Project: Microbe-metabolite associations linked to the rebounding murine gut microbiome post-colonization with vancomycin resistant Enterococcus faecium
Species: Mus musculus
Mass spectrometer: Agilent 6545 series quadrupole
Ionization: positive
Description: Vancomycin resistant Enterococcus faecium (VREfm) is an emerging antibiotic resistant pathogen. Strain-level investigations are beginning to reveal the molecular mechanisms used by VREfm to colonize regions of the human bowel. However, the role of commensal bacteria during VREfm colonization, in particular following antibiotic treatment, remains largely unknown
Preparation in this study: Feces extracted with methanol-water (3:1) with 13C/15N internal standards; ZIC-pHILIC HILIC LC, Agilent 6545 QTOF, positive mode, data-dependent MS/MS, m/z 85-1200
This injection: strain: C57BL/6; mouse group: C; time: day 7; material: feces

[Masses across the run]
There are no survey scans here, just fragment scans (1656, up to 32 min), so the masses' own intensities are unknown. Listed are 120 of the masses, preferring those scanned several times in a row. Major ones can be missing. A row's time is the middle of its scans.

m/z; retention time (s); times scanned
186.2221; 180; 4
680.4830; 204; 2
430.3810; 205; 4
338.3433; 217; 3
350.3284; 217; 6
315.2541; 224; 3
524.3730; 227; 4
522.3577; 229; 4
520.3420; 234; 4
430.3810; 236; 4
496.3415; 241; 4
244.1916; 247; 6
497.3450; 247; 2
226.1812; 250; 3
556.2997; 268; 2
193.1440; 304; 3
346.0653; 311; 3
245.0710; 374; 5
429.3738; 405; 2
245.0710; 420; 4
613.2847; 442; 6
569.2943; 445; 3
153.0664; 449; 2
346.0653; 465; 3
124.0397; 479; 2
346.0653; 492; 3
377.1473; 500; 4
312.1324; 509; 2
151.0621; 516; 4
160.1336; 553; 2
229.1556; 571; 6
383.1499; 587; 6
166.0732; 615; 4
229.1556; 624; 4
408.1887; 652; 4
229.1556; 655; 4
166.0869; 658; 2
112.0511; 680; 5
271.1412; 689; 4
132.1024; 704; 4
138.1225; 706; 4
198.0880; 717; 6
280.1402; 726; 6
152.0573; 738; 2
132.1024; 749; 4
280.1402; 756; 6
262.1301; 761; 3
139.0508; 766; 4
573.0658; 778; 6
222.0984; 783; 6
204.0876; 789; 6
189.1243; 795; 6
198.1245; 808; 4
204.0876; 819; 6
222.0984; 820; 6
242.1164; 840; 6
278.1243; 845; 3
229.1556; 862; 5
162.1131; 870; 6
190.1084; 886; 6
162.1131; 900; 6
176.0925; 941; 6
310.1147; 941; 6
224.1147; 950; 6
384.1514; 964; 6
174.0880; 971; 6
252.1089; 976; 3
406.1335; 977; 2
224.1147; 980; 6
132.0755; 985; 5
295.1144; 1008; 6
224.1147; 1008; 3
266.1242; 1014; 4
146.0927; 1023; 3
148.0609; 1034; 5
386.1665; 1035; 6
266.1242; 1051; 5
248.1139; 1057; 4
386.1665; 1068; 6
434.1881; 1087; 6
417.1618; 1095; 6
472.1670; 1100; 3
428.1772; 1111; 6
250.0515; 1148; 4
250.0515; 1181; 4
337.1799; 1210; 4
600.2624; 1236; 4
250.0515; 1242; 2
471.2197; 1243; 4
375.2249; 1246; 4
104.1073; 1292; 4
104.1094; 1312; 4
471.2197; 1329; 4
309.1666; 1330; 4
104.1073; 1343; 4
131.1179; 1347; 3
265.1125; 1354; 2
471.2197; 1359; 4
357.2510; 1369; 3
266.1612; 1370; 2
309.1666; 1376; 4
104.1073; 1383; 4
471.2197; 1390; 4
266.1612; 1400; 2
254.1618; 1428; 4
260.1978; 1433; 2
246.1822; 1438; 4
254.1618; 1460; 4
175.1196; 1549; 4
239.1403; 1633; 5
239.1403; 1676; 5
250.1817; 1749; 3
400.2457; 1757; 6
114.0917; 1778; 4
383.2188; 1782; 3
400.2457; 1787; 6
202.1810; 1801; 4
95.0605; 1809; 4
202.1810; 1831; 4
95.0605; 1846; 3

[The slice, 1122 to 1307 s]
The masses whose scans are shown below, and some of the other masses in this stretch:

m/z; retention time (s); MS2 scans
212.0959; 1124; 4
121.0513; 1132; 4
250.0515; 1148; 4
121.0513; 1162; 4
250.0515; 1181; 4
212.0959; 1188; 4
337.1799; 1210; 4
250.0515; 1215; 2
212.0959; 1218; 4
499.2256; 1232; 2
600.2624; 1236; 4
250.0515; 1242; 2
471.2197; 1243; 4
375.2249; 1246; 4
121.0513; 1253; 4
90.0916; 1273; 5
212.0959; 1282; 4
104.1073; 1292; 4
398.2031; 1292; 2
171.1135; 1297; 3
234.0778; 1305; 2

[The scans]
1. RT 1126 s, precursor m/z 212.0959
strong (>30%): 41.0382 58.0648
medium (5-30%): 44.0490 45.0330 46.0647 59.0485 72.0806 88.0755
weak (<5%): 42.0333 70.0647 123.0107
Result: Likely C[N+](C)(CCO)CCCS(=O)(=O)[O-] (C7H18NO4S, [M]+). Likely class: Organic sulfonic acids and derivatives.
Possible structures for C7H17NO4S [M]+ (probability): 0.81 C[N+](C)(CCO)CCCS(=O)(=O)[O-] | 0.19 something else
Assigned peaks: 88.0755 = C4H10NO+ | 72.0806 = C4H10N+ | 59.0485 = C3H7O+ | 58.0648 = C3H8N+ dimethyliminium | 46.0647 = C2H8N+ | 45.0330 = C2H5O+ | 44.0490 = C2H6N+ | 41.0382 = C3H5+

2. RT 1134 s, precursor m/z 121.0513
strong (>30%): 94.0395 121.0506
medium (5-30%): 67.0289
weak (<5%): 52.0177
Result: Likely Purine, c1ncc2nc[nH]c2n1 (C5H4N4, [M+H]+).
Possible structures for C5H4N4 [M+H]+ (probability): 0.86 Purine, c1ncc2nc[nH]c2n1 | 0.14 something else
Assigned peaks: 121.0506 = C5H5N4+ (precursor) | 94.0395 = C4H4N3+ | 67.0289 = C3H3N2+ | 52.0177 = C3H2N+

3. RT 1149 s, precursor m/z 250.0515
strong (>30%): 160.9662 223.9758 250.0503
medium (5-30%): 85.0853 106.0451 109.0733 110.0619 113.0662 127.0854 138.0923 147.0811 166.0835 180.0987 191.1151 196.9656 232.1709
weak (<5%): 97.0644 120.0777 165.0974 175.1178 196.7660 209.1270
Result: Likely inorganic or metal-containing ion. A better scan would help confirm this.

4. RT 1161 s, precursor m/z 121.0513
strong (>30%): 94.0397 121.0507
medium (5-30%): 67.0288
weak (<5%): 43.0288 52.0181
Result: Likely Purine, c1ncc2nc[nH]c2n1 (C5H4N4, [M+H]+).
Possible structures for C5H4N4 [M+H]+ (probability): 0.86 Purine, c1ncc2nc[nH]c2n1 | 0.14 something else
Assigned peaks: 121.0507 = C5H5N4+ (precursor) | 94.0397 = C4H4N3+ | 67.0288 = C3H3N2+ | 52.0181 = C3H2N+

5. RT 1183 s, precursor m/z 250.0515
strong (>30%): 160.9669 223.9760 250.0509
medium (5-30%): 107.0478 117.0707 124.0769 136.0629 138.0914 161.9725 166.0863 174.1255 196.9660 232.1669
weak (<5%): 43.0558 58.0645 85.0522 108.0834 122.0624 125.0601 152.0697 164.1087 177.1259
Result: Likely inorganic or metal-containing ion. A better scan would help confirm this.

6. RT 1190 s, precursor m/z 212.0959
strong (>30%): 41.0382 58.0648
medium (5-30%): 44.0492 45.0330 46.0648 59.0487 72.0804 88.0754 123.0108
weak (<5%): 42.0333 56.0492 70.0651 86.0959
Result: Likely C[N+](C)(CCO)CCCS(=O)(=O)[O-] (C7H18NO4S, [M]+). Likely class: Organic sulfonic acids and derivatives.
Possible structures for C7H17NO4S [M]+ (probability): 0.81 C[N+](C)(CCO)CCCS(=O)(=O)[O-] | 0.19 something else
Assigned peaks: 123.0108 = C3H7O3S+ | 88.0754 = C4H10NO+ | 72.0804 = C4H10N+ | 59.0487 = C3H7O+ | 58.0648 = C3H8N+ dimethyliminium | 46.0648 = C2H8N+ | 45.0330 = C2H5O+ | 44.0492 = C2H6N+ | 41.0382 = C3H5+

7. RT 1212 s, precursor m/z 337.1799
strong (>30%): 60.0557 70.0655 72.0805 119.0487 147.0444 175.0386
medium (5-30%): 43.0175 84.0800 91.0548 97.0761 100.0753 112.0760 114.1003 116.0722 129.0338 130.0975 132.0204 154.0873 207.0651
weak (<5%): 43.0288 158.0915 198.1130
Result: Low-mass fragments fit 112.0760 C6H10NO+, 100.0753 C5H10NO+, 97.0761 C5H9N2+, 84.0800 C5H10N+, 72.0805 C4H10N+, 70.0655 C4H8N+, 43.0175 C2H3O+.

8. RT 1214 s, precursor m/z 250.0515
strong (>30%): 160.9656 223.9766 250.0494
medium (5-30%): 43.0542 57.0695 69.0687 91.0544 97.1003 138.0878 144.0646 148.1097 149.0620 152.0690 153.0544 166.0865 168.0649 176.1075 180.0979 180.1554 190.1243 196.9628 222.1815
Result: Likely inorganic or metal-containing ion. A better scan would help confirm this.

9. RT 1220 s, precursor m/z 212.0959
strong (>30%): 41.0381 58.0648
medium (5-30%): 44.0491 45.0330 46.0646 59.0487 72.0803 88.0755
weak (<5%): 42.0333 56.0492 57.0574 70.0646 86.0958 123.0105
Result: Likely C[N+](C)(CCO)CCCS(=O)(=O)[O-] (C7H18NO4S, [M]+). Likely class: Organic sulfonic acids and derivatives.
Possible structures for C7H17NO4S [M]+ (probability): 0.81 C[N+](C)(CCO)CCCS(=O)(=O)[O-] | 0.19 something else
Assigned peaks: 123.0105 = C3H7O3S+ | 88.0755 = C4H10NO+ | 72.0803 = C4H10N+ | 70.0646 = C4H8N+ | 59.0487 = C3H7O+ | 58.0648 = C3H8N+ dimethyliminium | 46.0646 = C2H8N+ | 45.0330 = C2H5O+ | 44.0491 = C2H6N+ | 42.0333 = C2H4N+ | 41.0381 = C3H5+

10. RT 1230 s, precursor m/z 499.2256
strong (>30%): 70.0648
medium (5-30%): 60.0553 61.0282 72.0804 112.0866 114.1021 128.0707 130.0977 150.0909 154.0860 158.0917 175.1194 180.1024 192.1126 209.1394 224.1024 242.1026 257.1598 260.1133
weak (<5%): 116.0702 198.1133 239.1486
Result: Tentative composition C18H35N4O12+.
Possible structures for C18H34N4O12 [M+H]+ (probability): 0.17 NC(N)=NCCCC(NCC1(O)OCC(O)C(OC2OC(CO)C(O)C(O)C2O)C1O)C(=O)O | 0.04 N2-Maltulosylarginine, N=C(N)NCCCC(NCC1(O)OCC(OC2OC(CO)C(O)C(O)C2O)C(O)C1O)C(=O)O | 0.79 something else
Assigned peaks: 260.1133 = C11H18NO6+ | 257.1598 = C11H21N4O3+ | 242.1026 = C11H16NO5+ | 239.1486 = C10H23O6+ | 224.1024 = C10H14N3O3+ | 209.1394 = C10H17N4O+ | 192.1126 = C10H14N3O+ | 180.1024 = C10H14NO2+ | 175.1194 = C6H15N4O2+ | 158.0917 = C6H12N3O2+ | 154.0860 = C8H12NO2+ | 150.0909 = C9H12NO+ | 130.0977 = C5H12N3O+ | 128.0707 = C6H10NO2+ | 116.0702 = C5H10NO2+ | 114.1021 = C5H12N3+ | 112.0866 = C5H10N3+ | 72.0804 = C4H10N+ | 70.0648 = C4H8N+ | 61.0282 = C2H5O2+

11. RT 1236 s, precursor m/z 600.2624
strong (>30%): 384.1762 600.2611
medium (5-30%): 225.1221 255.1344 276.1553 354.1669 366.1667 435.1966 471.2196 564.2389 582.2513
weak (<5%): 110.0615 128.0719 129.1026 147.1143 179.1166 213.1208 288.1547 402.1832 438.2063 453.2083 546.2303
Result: Ion C23H42N3O15+, likely [M+H]+ of C23H41N3O15; structure open.
Assigned peaks: 600.2611 = C23H42N3O15+ (precursor) | 582.2513 = C23H40N3O14+ | 564.2389 = C23H38N3O13+ | 546.2303 = C23H36N3O12+ | 471.2196 = C21H33N3O9+• | 453.2083 = C18H33N2O11+ | 435.1966 = C18H31N2O10+ | 384.1762 = C19H28O8+• | 354.1669 = C18H26O7+• | 288.1547 = C12H22N3O5+ | 276.1553 = C11H22N3O5+ | 255.1344 = C12H19N2O4+ | 225.1221 = C11H17N2O3+

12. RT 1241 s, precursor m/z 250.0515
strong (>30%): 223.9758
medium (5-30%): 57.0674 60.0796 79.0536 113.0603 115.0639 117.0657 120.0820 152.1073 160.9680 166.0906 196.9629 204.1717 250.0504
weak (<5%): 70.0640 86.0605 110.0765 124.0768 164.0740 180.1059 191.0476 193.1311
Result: Likely inorganic or metal-containing ion. A better scan would help confirm this.

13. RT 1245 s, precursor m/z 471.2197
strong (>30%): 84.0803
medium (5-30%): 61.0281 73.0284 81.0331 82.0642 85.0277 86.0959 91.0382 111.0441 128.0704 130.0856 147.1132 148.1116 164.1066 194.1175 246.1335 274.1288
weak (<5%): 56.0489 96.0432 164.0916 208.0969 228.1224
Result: Tentative composition C18H35N2O12+.
Possible structures for C18H34N2O12 [M+H]+ (probability): 0.18 NC(CCCCNCC(=O)C(O)C(OC1OC(CO)C(O)C(O)C1O)C(O)CO)C(=O)O | 0.05 NC(CCCCNCC1(O)OCC(O)C(OC2OC(CO)C(O)C(O)C2O)C1O)C(=O)O | 0.03 O=C(O)C(CCCCNCC(=O)C(O)C(O)C(O)CO)NCC(=O)C(O)C(O)C(O)CO | 0.74 something else
Assigned peaks: 274.1288 = C12H20NO6+ | 246.1335 = C11H20NO5+ | 228.1224 = C11H18NO4+ | 208.0969 = C11H14NO3+ | 194.1175 = C11H16NO2+ | 164.1066 = C10H14NO+ | 164.0916 = C6H14NO4+ | 148.1116 = C10H14N+ | 147.1132 = C6H15N2O2+ | 130.0856 = C6H12NO2+ | 128.0704 = C6H10NO2+ | 111.0441 = C6H7O2+ | 96.0432 = C5H6NO+ | 91.0382 = C3H7O3+ | 86.0959 = C5H12N+ | 85.0277 = C4H5O2+ | 84.0803 = C5H10N+ | 82.0642 = C5H8N+ | 81.0331 = C5H5O+ | 73.0284 = C3H5O2+ | 61.0281 = C2H5O2+ | 56.0489 = C3H6N+

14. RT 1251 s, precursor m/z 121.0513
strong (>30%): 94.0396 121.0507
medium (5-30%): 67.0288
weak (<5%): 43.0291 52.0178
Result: Likely Purine, c1ncc2nc[nH]c2n1 (C5H4N4, [M+H]+).
Possible structures for C5H4N4 [M+H]+ (probability): 0.86 Purine, c1ncc2nc[nH]c2n1 | 0.14 something else
Assigned peaks: 121.0507 = C5H5N4+ (precursor) | 94.0396 = C4H4N3+ | 67.0288 = C3H3N2+ | 52.0178 = C3H2N+

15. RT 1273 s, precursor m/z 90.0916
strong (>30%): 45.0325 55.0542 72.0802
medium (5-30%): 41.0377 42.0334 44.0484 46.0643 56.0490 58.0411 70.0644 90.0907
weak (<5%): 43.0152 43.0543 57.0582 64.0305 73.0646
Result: [M+H]+ of C4H11NO; best candidate, uncertain: Dimethylethanolamine, CN(C)CCO.
Possible structures for C4H11NO [M+H]+ (probability): 0.57 Dimethylethanolamine, CN(C)CCO | 0.15 3-aminobutan-2-ol, CC(N)C(C)O | 0.28 something else
Assigned peaks: 90.0907 = C4H12NO+ (precursor) | 72.0802 = C4H10N+ | 56.0490 = C3H6N+ | 55.0542 = C4H7+ | 46.0643 = C2H8N+ | 45.0325 = C2H5O+ | 42.0334 = C2H4N+ | 41.0377 = C3H5+

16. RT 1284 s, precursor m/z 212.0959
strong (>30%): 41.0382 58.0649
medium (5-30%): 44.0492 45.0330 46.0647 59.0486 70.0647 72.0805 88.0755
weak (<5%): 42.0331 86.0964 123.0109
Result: Likely C[N+](C)(CCO)CCCS(=O)(=O)[O-] (C7H18NO4S, [M]+). Likely class: Organic sulfonic acids and derivatives.
Possible structures for C7H17NO4S [M]+ (probability): 0.81 C[N+](C)(CCO)CCCS(=O)(=O)[O-] | 0.19 something else
Assigned peaks: 123.0109 = C3H7O3S+ | 88.0755 = C4H10NO+ | 72.0805 = C4H10N+ | 70.0647 = C4H8N+ | 59.0486 = C3H7O+ | 58.0649 = C3H8N+ dimethyliminium | 46.0647 = C2H8N+ | 45.0330 = C2H5O+ | 44.0492 = C2H6N+ | 42.0331 = C2H4N+ | 41.0382 = C3H5+

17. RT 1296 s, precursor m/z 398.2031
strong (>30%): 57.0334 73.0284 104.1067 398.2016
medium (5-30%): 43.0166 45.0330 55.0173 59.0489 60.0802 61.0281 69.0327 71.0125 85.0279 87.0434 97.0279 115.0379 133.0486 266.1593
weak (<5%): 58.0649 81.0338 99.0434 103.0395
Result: Mass differences fit C5H8O4 to 266.1593. Candidate ion formulas, none certain: C16H32NO10+ 0.82. Under C16H32NO10+: peaks explained: 266.1593 C11H24NO6+, 133.0486 C5H9O4+, 115.0379 C5H7O3+, 103.0395 C4H7O3+, 99.0434 C5H7O2+, 97.0279 C5H5O2+, 87.0434 C4H7O2+, 85.0279 C4H5O2+, 73.0284 C3H5O2+, 71.0125 C3H3O2+, 69.0327 C4H5O+, 61.0281 C2H5O2+, 59.0489 C3H7O+, 57.0334 C3H5O+, 55.0173 C3H3O+, 45.0330 C2H5O+.

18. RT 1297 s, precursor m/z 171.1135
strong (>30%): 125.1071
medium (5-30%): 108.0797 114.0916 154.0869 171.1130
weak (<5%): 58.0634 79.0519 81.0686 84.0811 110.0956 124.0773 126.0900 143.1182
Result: Ion formula C8H15N2O2+; adduct and structure open. Likely class: Carboxylic acids and derivatives. A better scan would help confirm this.
Possible structures for C8H14N2O2 [M+H]+ (probability): 0.11 O=C(O)C1CC2CCCNC2N1 | 0.03 O=C(O)C1CN2CCCC2CN1 | 0.86 something else
Assigned peaks: 171.1130 = C8H15N2O2+ (precursor) | 125.1071 = C7H13N2+ | 114.0916 = C6H12NO+ | 110.0956 = C7H12N+ | 108.0797 = C7H10N+

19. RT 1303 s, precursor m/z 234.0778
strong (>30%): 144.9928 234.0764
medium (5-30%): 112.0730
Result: Ion C7H17NNaO4S+, likely [M+Na]+ of C7H17NO4S; structure open. Likely class: Organic sulfonic acids and derivatives.
Possible structures for C7H17NO4S [M+Na]+ (probability): 0.50 C[N+](C)(CCO)CCCS(=O)(=O)[O-] | 0.50 something else
Assigned peaks: 234.0764 = C7H17NNaO4S+ (precursor) | 144.9928 = C3H6NaO3S+ | 112.0730 = C4H11NNaO+

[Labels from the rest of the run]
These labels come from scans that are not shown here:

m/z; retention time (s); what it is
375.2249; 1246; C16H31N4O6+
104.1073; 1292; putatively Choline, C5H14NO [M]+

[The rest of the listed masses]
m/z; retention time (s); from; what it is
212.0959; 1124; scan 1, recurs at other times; likely C[N+](C)(CCO)CCCS(=O)(=O)[O-], C7H18NO4S [M]+, usually a lab contaminant (perhaps background, or a peak's tail)
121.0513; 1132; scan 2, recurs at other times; likely Purine, C5H4N4 [M+H]+ (perhaps background, or a peak's tail)
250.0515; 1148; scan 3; probably an inorganic or metal-containing ion
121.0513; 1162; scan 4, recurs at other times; likely Purine, C5H4N4 [M+H]+ (perhaps background, or a peak's tail)
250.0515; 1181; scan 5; probably an inorganic or metal-containing ion
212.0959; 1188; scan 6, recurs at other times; likely C[N+](C)(CCO)CCCS(=O)(=O)[O-], C7H18NO4S [M]+, usually a lab contaminant (perhaps background, or a peak's tail)
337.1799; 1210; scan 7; not assigned
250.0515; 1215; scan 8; probably an inorganic or metal-containing ion
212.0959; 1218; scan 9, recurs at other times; likely C[N+](C)(CCO)CCCS(=O)(=O)[O-], C7H18NO4S [M]+, usually a lab contaminant (perhaps background, or a peak's tail)
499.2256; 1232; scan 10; tentatively C18H35N4O12+
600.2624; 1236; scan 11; probably C23H41N3O15 [M+H]+
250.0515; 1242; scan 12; probably an inorganic or metal-containing ion
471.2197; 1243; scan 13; tentatively C18H35N2O12+
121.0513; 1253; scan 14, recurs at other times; likely Purine, C5H4N4 [M+H]+ (perhaps background, or a peak's tail)
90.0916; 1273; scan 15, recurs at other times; tentatively Dimethylethanolamine, C4H11NO [M+H]+ (perhaps background, or a peak's tail)
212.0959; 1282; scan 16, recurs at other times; likely C[N+](C)(CCO)CCCS(=O)(=O)[O-], C7H18NO4S [M]+, usually a lab contaminant (perhaps background, or a peak's tail)
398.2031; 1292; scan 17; not assigned
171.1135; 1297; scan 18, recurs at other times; probably C8H15N2O2+ (perhaps background, or a peak's tail)
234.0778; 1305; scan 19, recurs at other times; probably C7H17NO4S [M+Na]+ (perhaps background, or a peak's tail)